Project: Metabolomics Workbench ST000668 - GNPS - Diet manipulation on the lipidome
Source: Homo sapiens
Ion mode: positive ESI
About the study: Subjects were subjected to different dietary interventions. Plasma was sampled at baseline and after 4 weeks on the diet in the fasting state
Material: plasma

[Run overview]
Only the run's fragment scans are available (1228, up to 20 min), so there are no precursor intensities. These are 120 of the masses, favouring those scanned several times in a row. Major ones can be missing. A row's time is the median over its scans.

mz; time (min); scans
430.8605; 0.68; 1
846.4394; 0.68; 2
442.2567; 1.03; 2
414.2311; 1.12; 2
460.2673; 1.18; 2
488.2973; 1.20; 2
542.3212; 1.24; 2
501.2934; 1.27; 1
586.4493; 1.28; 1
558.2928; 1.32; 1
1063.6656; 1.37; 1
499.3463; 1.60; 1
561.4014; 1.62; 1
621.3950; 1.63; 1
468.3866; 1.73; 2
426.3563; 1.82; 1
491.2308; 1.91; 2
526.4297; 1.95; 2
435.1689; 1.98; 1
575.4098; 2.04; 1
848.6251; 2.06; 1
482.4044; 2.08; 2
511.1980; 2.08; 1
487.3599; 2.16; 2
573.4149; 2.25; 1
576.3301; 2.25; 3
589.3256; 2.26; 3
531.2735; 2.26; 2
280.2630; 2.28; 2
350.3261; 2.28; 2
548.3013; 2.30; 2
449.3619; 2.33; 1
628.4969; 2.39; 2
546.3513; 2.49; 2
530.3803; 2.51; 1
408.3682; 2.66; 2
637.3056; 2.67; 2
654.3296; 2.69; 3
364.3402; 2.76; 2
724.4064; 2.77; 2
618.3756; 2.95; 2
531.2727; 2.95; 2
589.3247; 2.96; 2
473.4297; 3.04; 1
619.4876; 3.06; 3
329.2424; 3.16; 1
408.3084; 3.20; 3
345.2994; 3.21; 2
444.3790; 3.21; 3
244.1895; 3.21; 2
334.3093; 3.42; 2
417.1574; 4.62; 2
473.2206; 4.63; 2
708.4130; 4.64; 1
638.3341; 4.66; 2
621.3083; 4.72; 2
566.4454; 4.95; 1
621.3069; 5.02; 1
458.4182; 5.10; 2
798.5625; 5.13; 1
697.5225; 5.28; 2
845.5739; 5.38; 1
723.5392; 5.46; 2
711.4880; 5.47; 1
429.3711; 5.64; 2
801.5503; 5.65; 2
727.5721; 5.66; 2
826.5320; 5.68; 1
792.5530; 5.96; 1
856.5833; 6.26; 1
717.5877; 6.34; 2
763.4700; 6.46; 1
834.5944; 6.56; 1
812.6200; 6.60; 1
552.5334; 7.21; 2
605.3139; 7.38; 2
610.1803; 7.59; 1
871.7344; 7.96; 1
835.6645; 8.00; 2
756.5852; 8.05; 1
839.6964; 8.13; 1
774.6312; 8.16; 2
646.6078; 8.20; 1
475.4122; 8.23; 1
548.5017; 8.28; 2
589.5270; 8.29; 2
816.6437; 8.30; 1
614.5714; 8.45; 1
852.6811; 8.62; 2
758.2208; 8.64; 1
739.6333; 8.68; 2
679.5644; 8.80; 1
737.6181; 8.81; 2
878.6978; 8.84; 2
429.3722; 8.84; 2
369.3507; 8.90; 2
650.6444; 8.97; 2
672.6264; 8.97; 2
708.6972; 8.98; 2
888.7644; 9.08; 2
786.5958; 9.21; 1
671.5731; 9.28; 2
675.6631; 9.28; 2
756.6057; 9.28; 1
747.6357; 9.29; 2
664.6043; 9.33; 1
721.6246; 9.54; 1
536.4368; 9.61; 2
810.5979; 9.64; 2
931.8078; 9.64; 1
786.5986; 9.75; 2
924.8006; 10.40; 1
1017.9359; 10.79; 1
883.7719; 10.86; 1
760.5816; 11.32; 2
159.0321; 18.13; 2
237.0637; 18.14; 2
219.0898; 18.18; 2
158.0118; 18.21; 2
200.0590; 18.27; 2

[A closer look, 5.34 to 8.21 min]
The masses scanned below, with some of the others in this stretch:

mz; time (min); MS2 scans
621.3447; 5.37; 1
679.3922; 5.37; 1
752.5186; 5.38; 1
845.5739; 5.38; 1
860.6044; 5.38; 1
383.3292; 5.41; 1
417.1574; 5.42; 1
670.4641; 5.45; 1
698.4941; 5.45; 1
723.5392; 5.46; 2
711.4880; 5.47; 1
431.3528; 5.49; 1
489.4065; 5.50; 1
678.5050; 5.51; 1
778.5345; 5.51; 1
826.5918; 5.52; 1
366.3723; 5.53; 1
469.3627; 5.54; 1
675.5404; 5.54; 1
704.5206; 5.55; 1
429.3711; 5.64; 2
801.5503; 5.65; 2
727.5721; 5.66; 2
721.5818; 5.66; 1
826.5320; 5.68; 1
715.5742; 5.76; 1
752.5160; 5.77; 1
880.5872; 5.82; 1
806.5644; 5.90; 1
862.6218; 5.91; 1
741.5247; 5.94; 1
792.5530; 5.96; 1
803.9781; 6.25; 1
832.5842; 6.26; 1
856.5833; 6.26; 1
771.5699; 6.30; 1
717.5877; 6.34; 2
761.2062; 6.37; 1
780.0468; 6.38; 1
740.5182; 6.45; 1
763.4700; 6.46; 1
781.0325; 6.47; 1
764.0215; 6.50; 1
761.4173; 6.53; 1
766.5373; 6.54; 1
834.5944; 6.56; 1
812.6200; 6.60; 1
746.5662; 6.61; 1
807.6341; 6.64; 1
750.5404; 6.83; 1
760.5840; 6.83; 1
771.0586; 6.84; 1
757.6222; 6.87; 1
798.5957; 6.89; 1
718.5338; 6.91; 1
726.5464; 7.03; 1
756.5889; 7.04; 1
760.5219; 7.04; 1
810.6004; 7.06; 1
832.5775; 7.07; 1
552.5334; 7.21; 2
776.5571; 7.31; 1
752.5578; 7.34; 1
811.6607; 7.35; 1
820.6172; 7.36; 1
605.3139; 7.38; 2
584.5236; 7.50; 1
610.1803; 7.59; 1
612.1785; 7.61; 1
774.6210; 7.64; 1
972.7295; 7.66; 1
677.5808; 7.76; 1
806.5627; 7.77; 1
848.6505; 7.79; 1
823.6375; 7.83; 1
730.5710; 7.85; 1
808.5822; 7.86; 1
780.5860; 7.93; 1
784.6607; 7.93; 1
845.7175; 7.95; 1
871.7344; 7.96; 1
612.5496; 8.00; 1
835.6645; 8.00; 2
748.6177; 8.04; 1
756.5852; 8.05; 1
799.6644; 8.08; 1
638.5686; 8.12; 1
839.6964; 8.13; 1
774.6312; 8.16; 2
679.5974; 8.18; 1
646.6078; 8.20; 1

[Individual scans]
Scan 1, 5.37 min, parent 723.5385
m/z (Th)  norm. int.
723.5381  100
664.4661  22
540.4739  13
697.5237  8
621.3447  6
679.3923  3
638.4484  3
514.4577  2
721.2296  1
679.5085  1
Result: Composition C39H77N2NaO6P+; not identified further. (p = 0.95). Class: Sphingolipids.
Annotated peaks:
638.4484 = C34H66NNaO6P+ (C5H11N lost)
664.4661 = C36H68NNaO6P+ (C3H9N lost)
723.5381 = C39H77N2NaO6P+ (precursor)

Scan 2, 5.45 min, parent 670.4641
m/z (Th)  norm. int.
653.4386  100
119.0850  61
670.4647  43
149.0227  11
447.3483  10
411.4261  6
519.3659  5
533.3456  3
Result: Ion C40H64NO7+, likely [M+NH4]+ of C40H60O7; structure open. (p = 0.76).
Annotated peaks:
119.0850 = C9H11+
149.0227 = C8H5O3+
519.3659 = C31H51O6+
653.4386 = C40H61O7+ (NH3 lost)
670.4647 = C40H64NO7+ (precursor)

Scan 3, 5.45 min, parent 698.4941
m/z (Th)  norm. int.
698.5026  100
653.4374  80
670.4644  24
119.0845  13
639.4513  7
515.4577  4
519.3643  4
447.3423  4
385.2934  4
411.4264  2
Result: Precursor loses C2H4 to 670.4644, C2H7N to 653.4374. Low-mass fragments fit 119.0845 C9H11+. No formula scored well. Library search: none.

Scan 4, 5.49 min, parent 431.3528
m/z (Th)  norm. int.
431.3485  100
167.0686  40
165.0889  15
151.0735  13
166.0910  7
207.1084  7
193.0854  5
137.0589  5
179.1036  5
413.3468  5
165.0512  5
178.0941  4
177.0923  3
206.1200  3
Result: Ion formula probably C28H47O3+. A better scan would help confirm this.

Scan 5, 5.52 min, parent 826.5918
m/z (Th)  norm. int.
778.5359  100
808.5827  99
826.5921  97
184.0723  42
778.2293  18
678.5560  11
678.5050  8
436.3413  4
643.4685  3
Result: A weak lead: PC 38:4;O, C46H84NO9P, [M+H]+. This ion alone may not settle the call. (p = 0.55).
Annotated peaks:
184.0723 = C5H15NO4P+
436.3413 = C26H46NO4+
678.5560 = C41H77NO4P+
778.5359 = C44H77NO8P+
808.5827 = C46H83NO8P+ (H2O lost)
826.5921 = C46H85NO9P+ (precursor)

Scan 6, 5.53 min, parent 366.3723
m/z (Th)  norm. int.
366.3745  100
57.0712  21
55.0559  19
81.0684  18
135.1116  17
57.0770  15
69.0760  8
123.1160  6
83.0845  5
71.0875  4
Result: Composition C24H48NO+; not identified further. A better scan would help confirm this.

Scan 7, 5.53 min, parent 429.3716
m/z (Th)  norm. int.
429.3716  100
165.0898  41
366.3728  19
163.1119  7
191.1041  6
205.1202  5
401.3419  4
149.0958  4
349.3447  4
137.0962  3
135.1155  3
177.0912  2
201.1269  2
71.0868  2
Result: Composition C29H49O2+; not identified further. (p = 0.96). Class: Prenol lipids. A better scan would help confirm this.
Candidates for C29H48O2 [M+H]+, with the chance of each:
Cc1c(C)c2c(c(C)c1O)CCC(C)(C=CCC(C)CCCC(C)CCCC(C)C)O2: 23%
not listed: 77%
Annotated peaks:
135.1155 = C10H15+
137.0962 = C9H13O+
149.0958 = C10H13O+
163.1119 = C11H15O+
165.0898 = C10H13O2+
177.0912 = C11H13O2+
201.1269 = C14H17O+
349.3447 = C24H45O+ (C5H4O lost)
401.3419 = C27H45O2+ (C2H4 lost)
429.3716 = C29H49O2+ (precursor)

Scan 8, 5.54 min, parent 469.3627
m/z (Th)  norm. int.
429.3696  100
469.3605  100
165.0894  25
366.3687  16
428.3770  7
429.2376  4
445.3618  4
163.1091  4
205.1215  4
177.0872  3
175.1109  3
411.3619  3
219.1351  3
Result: Ion C29H50NaO3+, likely [M+Na]+ of C29H50O3; structure open. (p = 0.83).
Candidates for C29H50O3 [M+Na]+, with the chance of each:
Cc1c(O)c(C)c2c(c1CO)OC(C)(CCCC(C)CCCC(C)CCCC(C)C)CC2: 15%
13-hydroxy-alpha-tocopherol, Cc1c(C)c2c(c(C)c1O)CCC(C)(CCCC(C)CCCC(C)CCCC(C)CO)O2: 10%
Tocopherylquinone, CC1=C(C)C(=O)C(CCC(C)(O)CCCC(C)CCCC(C)CCCC(C)C)=C(C)C1=O: 9%
Cc1c(C)c2c(c(C)c1O)CCC(C)(CCCC(C)CCCC(C)CCCC(C)(C)O)O2: 7%
not listed: 59%
Annotated peaks:
163.1091 = C9H16NaO+
469.3605 = C29H50NaO3+ (precursor)

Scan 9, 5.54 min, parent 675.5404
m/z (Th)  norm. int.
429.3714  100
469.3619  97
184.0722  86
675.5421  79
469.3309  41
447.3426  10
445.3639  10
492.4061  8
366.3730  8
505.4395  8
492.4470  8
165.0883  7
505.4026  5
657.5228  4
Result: Lipid: SM 32:1;O2 (C37H75N2O6P, [M+H]+).
Annotated peaks:
184.0722 = C5H15NO4P+
366.3730 = C24H48NO+
505.4026 = C28H58O5P+
505.4395 = C29H62O4P+
675.5421 = C37H76N2O6P+ (precursor)

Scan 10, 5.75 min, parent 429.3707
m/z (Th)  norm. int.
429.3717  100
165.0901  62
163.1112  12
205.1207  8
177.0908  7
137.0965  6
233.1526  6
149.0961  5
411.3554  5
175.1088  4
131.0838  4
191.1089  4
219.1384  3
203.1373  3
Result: Composition C29H49O2+; not identified further. (p = 0.98). Class: Prenol lipids.
Candidates for C29H48O2 [M+H]+, with the chance of each:
Cc1c(C)c2c(c(C)c1O)CCC(C)(C=CCC(C)CCCC(C)CCCC(C)C)O2: 26%
not listed: 74%
Annotated peaks:
137.0965 = C9H13O+
149.0961 = C10H13O+
163.1112 = C11H15O+
165.0901 = C10H13O2+
177.0908 = C11H13O2+
205.1207 = C13H17O2+
219.1384 = C14H19O2+
233.1526 = C15H21O2+
429.3717 = C29H49O2+ (precursor)

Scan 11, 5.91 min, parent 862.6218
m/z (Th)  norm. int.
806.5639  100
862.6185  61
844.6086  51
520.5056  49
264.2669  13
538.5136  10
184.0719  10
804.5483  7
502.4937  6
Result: Ion C46H88NO13+, likely [M+H]+ of C46H87NO13; structure open. (p = 0.99). Class: Sphingolipids.
Annotated peaks:
264.2669 = C18H34N+
520.5056 = C34H66NO2+
804.5483 = C42H78NO13+ (C4H10 lost)
806.5639 = C42H80NO13+ (C4H8 lost)
844.6086 = C46H86NO12+ (H2O lost)
862.6185 = C46H88NO13+ (precursor)

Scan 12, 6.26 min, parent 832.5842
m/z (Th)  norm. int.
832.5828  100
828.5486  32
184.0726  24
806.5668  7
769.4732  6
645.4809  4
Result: Level 3: PC 40:7 | C48H82NO8P | [M+H]+.
Annotated peaks:
184.0726 = C5H15NO4P+
645.4809 = C36H70O7P+
806.5668 = C46H81NO8P+ (C2H2 lost)
832.5828 = C48H83NO8P+ (precursor)

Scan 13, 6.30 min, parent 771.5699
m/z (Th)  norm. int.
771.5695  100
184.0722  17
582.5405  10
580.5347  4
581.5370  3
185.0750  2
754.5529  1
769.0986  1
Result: Ion formula probably C43H81NO8P+. What was isolated is the M+1 isotope of that ion. (p = 0.51)

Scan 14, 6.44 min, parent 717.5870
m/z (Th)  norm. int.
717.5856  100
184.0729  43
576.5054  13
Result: [M+H]+ of SM 35:1;O2, C40H81N2O6P (rule-based lipid annotation).
Annotated peaks:
184.0729 = C5H15NO4P+
717.5856 = C40H82N2O6P+ (precursor)

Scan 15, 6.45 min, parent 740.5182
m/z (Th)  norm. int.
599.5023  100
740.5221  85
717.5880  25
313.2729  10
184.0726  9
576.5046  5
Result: Ion formula probably C41H75NO8P+. (p = 0.85). Class: Glycerophospholipids.
Annotated peaks:
184.0726 = C5H15NO4P+
313.2729 = C19H37O3+
599.5023 = C39H67O4+
740.5221 = C41H75NO8P+ (precursor)

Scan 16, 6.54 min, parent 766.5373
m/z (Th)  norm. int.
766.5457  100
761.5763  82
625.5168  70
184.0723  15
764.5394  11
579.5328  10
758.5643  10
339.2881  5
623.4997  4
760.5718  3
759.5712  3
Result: Level 4: C43H77NO8P+.
Annotated peaks:
184.0723 = C5H15NO4P+
339.2881 = C21H39O3+
579.5328 = C37H71O4+
625.5168 = C41H69O4+

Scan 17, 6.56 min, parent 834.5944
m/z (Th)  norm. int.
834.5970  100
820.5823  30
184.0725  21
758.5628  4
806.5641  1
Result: phosphatidylcholine; PC 40:6; C48H84NO8P; [M+H]+.
Annotated peaks:
184.0725 = C5H15NO4P+
758.5628 = C42H81NO8P+ (C6H4 lost)
806.5641 = C46H81NO8P+ (C2H4 lost)
820.5823 = C47H83NO8P+ (CH2 lost)
834.5970 = C48H85NO8P+ (precursor)

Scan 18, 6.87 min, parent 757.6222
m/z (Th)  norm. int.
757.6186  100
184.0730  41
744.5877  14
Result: Ion C43H86N2O6P+, likely [M+H]+ of C43H85N2O6P; structure open. (p = 1.00). Class: Sphingolipids.
Annotated peaks:
184.0730 = C5H15NO4P+
757.6186 = C43H86N2O6P+ (precursor)

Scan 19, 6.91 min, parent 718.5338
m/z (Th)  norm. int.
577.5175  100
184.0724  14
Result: Composition C39H77NO8P+; not identified further. (p = 0.99). Class: Glycerophospholipids.
Annotated peaks:
184.0724 = C5H15NO4P+
577.5175 = C37H69O4+

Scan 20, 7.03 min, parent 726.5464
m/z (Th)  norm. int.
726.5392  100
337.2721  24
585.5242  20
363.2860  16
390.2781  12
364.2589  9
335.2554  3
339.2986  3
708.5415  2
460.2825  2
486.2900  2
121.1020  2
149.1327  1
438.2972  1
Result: [M+H]+ of PE O-36:4, C41H76NO7P. (p = 0.91).
Annotated peaks:
149.1327 = C11H17+
335.2554 = C21H35O3+
337.2721 = C21H37O3+
364.2589 = C18H39NO4P+
438.2972 = C21H45NO6P+
460.2825 = C23H43NO6P+
585.5242 = C39H69O3+
726.5392 = C41H77NO7P+ (precursor)

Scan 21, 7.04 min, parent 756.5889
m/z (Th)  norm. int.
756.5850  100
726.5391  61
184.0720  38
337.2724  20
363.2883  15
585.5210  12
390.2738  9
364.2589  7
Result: Ion formula probably C43H83NO7P+. (p = 0.85). Class: Glycerophospholipids.
Annotated peaks:
184.0720 = C5H15NO4P+
337.2724 = C21H37O3+
363.2883 = C23H39O3+
364.2589 = C18H39NO4P+
390.2738 = C20H41NO4P+
585.5210 = C39H69O3+
726.5391 = C41H77NO7P+ (C2H6 lost)
756.5850 = C43H83NO7P+ (precursor)

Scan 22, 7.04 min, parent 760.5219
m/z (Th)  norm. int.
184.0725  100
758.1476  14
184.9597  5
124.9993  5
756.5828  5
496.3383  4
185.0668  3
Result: Ion formula probably C42H76NNaO7P+. (p = 0.83). Class: Glycerophospholipids. This ion alone may not settle the call.
Annotated peaks:
184.9597 = C4H3NaO5P+

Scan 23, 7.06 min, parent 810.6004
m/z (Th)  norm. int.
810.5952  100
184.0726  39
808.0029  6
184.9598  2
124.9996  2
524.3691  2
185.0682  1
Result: Fragments are those of a phosphatidylcholine. Mass fits PC 38:4, C46H84NO8P, as [M+H]+.
Annotated peaks:
124.9996 = C2H6O4P+
184.0726 = C5H15NO4P+
810.5952 = C46H85NO8P+ (precursor)

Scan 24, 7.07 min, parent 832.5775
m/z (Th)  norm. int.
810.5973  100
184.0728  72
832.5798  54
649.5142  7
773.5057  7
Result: Appears at about the same time as scan 23, and together they fit one molecule, C46H84NO8P, as [M+H]+ there and [M+Na]+ here. From this scan alone: Ion formula probably C48H83NO8P+. A better scan would help confirm this.

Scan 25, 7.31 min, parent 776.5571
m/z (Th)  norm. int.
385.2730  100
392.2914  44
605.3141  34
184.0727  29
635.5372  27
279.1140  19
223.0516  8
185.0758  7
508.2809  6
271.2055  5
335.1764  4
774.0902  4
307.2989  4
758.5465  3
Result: Composition C45H79NO7P+; not identified further. (p = 1.00). Class: Glycerophospholipids.
Annotated peaks:
184.0727 = C5H15NO4P+
223.0516 = C11H12O3P+
271.2055 = C19H27O+
279.1140 = C15H20O3P+
335.1764 = C19H28O3P+
385.2730 = C25H37O3+
508.2809 = C27H43NO6P+
635.5372 = C43H71O3+

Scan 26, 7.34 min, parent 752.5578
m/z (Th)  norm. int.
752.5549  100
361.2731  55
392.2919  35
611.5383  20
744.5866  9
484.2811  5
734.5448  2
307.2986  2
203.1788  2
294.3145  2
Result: [M+H]+ of PE O-38:5, C43H78NO7P. (p = 0.99).
Annotated peaks:
307.2986 = C21H39O+
361.2731 = C23H37O3+
484.2811 = C25H43NO6P+
611.5383 = C41H71O3+
734.5448 = C43H77NO6P+ (H2O lost)
752.5549 = C43H79NO7P+ (precursor)

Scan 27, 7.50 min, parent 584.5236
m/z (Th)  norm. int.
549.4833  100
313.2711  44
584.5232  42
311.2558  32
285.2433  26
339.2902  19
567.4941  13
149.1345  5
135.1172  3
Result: DG 32:1, C35H66O5, [M+NH4]+; diacylglycerol by its class-specific fragments. Only the total of carbons and double bonds is known.
Annotated peaks:
285.2433 = C17H33O3+
311.2558 = C19H35O3+
313.2711 = C19H37O3+
339.2902 = C21H39O3+
549.4833 = C35H65O4+ (H2O + NH3 lost)
567.4941 = C35H67O5+ (NH3 lost)
584.5232 = C35H70NO5+ (precursor)

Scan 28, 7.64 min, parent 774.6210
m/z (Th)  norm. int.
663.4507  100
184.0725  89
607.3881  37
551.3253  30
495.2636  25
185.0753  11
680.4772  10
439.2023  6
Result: Ion formula probably C44H87NO7P+. What was isolated is the M+2 isotope of that ion.

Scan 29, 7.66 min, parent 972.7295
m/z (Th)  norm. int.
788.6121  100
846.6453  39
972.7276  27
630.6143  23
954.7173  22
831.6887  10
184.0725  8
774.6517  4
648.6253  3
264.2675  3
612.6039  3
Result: Composition C54H102NO13+; not identified further. A better scan would help confirm this.

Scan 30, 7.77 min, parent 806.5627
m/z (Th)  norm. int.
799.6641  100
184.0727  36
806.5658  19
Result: Ion formula probably C44H82NNaO8P+. This ion alone may not settle the call. Much of the strong signal is not assigned to this ion.

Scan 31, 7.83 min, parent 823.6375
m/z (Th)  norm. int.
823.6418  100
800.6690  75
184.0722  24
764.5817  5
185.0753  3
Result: Ion formula probably C48H89NO7P+. What was isolated is the M+1 isotope of that ion.

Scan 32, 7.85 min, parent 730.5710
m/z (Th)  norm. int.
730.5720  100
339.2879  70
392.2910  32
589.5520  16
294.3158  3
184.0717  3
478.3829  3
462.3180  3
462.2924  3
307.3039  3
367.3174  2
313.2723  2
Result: Composition C41H81NO7P+; not identified further. (p = 1.00). Class: Glycerophospholipids.
Annotated peaks:
184.0717 = C5H15NO4P+
294.3158 = C20H40N+
339.2879 = C21H39O3+
392.2910 = C20H43NO4P+
589.5520 = C39H73O3+
730.5720 = C41H81NO7P+ (precursor)

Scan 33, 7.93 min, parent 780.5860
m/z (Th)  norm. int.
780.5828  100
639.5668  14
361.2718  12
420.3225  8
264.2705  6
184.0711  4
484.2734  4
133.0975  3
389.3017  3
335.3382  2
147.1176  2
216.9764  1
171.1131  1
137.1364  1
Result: Composition C45H83NO7P+; not identified further. (p = 1.00). Class: Glycerophospholipids.
Annotated peaks:
361.2718 = C23H37O3+
389.3017 = C25H41O3+
639.5668 = C43H75O3+
780.5828 = C45H83NO7P+ (precursor)

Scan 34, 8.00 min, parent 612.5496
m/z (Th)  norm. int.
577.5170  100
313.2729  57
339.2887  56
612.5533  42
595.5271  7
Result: Ion C37H74NO5+, likely [M+NH4]+ of C37H70O5; structure open. (p = 0.97). Class: Glycerolipids.
Annotated peaks:
313.2729 = C19H37O3+
339.2887 = C21H39O3+
577.5170 = C37H69O4+ (H2O + NH3 lost)
595.5271 = C37H71O5+ (NH3 lost)
612.5533 = C37H74NO5+ (precursor)

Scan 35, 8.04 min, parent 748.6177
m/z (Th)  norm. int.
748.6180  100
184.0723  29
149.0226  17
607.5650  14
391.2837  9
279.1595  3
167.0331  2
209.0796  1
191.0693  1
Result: [M+H]+ of PC O-34:0, C42H86NO7P (rule-based lipid annotation).
Annotated peaks:
149.0226 = C8H5O3+
167.0331 = C8H7O4+
184.0723 = C5H15NO4P+
191.0693 = C11H11O3+
209.0796 = C11H13O4+
279.1595 = C16H23O4+
391.2837 = C24H39O4+
607.5650 = C39H75O4+
748.6180 = C42H87NO7P+ (precursor)

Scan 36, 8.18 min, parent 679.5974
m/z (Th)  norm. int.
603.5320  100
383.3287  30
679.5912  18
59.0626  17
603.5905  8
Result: Composition C41H79N2O5+; not identified further. This ion alone may not settle the call. (p = 0.93).
Annotated peaks:
603.5320 = C39H71O4+ (C2H8N2O lost)
679.5912 = C41H79N2O5+ (precursor)

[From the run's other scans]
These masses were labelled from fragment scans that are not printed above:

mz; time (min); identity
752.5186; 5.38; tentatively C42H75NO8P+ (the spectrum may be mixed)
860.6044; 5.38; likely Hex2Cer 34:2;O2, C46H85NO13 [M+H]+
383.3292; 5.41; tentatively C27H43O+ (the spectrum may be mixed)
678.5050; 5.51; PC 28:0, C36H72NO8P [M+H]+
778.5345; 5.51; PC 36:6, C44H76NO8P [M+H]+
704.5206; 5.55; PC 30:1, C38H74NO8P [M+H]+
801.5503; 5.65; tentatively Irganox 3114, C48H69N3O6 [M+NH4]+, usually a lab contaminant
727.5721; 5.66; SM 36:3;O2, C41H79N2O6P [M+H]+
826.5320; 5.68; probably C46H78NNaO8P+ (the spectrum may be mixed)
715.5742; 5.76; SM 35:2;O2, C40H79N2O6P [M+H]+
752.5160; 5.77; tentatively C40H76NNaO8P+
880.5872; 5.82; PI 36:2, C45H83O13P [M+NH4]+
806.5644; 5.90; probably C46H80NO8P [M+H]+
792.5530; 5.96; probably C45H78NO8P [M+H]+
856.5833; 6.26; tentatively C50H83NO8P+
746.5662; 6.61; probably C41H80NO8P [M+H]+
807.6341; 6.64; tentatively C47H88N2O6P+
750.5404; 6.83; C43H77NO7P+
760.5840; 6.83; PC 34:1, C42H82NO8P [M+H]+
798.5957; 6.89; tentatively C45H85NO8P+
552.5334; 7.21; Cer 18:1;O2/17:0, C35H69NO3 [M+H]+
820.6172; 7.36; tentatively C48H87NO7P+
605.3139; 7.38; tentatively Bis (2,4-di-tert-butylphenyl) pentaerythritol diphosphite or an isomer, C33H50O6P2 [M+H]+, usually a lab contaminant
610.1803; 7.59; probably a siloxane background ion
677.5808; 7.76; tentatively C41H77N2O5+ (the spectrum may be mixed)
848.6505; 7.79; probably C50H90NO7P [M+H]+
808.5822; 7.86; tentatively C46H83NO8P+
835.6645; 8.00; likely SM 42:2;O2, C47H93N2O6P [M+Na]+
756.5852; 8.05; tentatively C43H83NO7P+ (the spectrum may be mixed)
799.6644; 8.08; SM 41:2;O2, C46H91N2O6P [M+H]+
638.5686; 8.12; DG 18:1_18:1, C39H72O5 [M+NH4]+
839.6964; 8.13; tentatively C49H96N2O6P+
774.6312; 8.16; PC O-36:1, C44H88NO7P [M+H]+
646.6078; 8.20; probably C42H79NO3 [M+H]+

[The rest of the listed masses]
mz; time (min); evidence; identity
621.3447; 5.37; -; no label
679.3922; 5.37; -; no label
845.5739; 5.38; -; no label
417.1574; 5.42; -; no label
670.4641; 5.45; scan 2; probably C40H60O7 [M+NH4]+
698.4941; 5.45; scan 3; no label
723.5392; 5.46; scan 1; C39H77N2NaO6P+
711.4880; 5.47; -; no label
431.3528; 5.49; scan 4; tentatively C28H47O3+
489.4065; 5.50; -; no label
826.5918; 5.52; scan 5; tentatively PC 38:4;O, C46H84NO9P [M+H]+
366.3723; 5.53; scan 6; probably C24H48NO+
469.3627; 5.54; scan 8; probably C29H50O3 [M+Na]+
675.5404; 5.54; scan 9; SM 32:1;O2, C37H75N2O6P [M+H]+
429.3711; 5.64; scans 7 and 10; probably C29H49O2+
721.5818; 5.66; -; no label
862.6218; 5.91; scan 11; probably C46H87NO13 [M+H]+
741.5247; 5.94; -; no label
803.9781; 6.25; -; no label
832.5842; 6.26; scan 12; PC 40:7, C48H82NO8P [M+H]+
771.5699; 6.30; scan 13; perhaps an isotope peak of C43H81NO8P+
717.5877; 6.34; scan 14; SM 35:1;O2, C40H81N2O6P [M+H]+
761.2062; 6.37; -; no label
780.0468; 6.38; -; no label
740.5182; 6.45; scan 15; tentatively C41H75NO8P+
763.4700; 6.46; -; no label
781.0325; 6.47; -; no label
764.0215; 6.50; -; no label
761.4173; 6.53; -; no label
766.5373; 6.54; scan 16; C43H77NO8P+
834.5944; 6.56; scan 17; PC 40:6, C48H84NO8P [M+H]+
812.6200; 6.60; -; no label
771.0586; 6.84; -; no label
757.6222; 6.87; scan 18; probably C43H85N2O6P [M+H]+
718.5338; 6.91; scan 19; C39H77NO8P+
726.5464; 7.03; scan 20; PE O-36:4, C41H76NO7P [M+H]+
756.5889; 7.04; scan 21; tentatively C43H83NO7P+
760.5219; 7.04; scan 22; tentatively C42H76NNaO7P+
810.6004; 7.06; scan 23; PC 38:4, C46H84NO8P [M+H]+
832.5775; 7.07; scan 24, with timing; tentatively C48H83NO8P+, though it may just be [M+Na]+ of the molecule that gives 810.6004 (PC 38:4)
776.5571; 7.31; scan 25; C45H79NO7P+
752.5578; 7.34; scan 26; PE O-38:5, C43H78NO7P [M+H]+
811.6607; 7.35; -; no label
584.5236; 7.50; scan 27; DG 32:1, C35H66O5 [M+NH4]+
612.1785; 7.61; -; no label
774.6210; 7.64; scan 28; perhaps an isotope peak of C44H87NO7P+
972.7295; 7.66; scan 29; probably C54H102NO13+
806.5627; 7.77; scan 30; tentatively C44H82NNaO8P+ (the spectrum may be mixed)
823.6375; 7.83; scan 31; perhaps an isotope peak of C48H89NO7P+
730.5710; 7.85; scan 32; C41H81NO7P+
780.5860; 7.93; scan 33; C45H83NO7P+
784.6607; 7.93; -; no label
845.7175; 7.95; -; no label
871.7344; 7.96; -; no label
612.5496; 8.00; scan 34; probably C37H70O5 [M+NH4]+
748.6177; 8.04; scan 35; PC O-34:0, C42H86NO7P [M+H]+
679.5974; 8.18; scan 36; probably C41H79N2O5+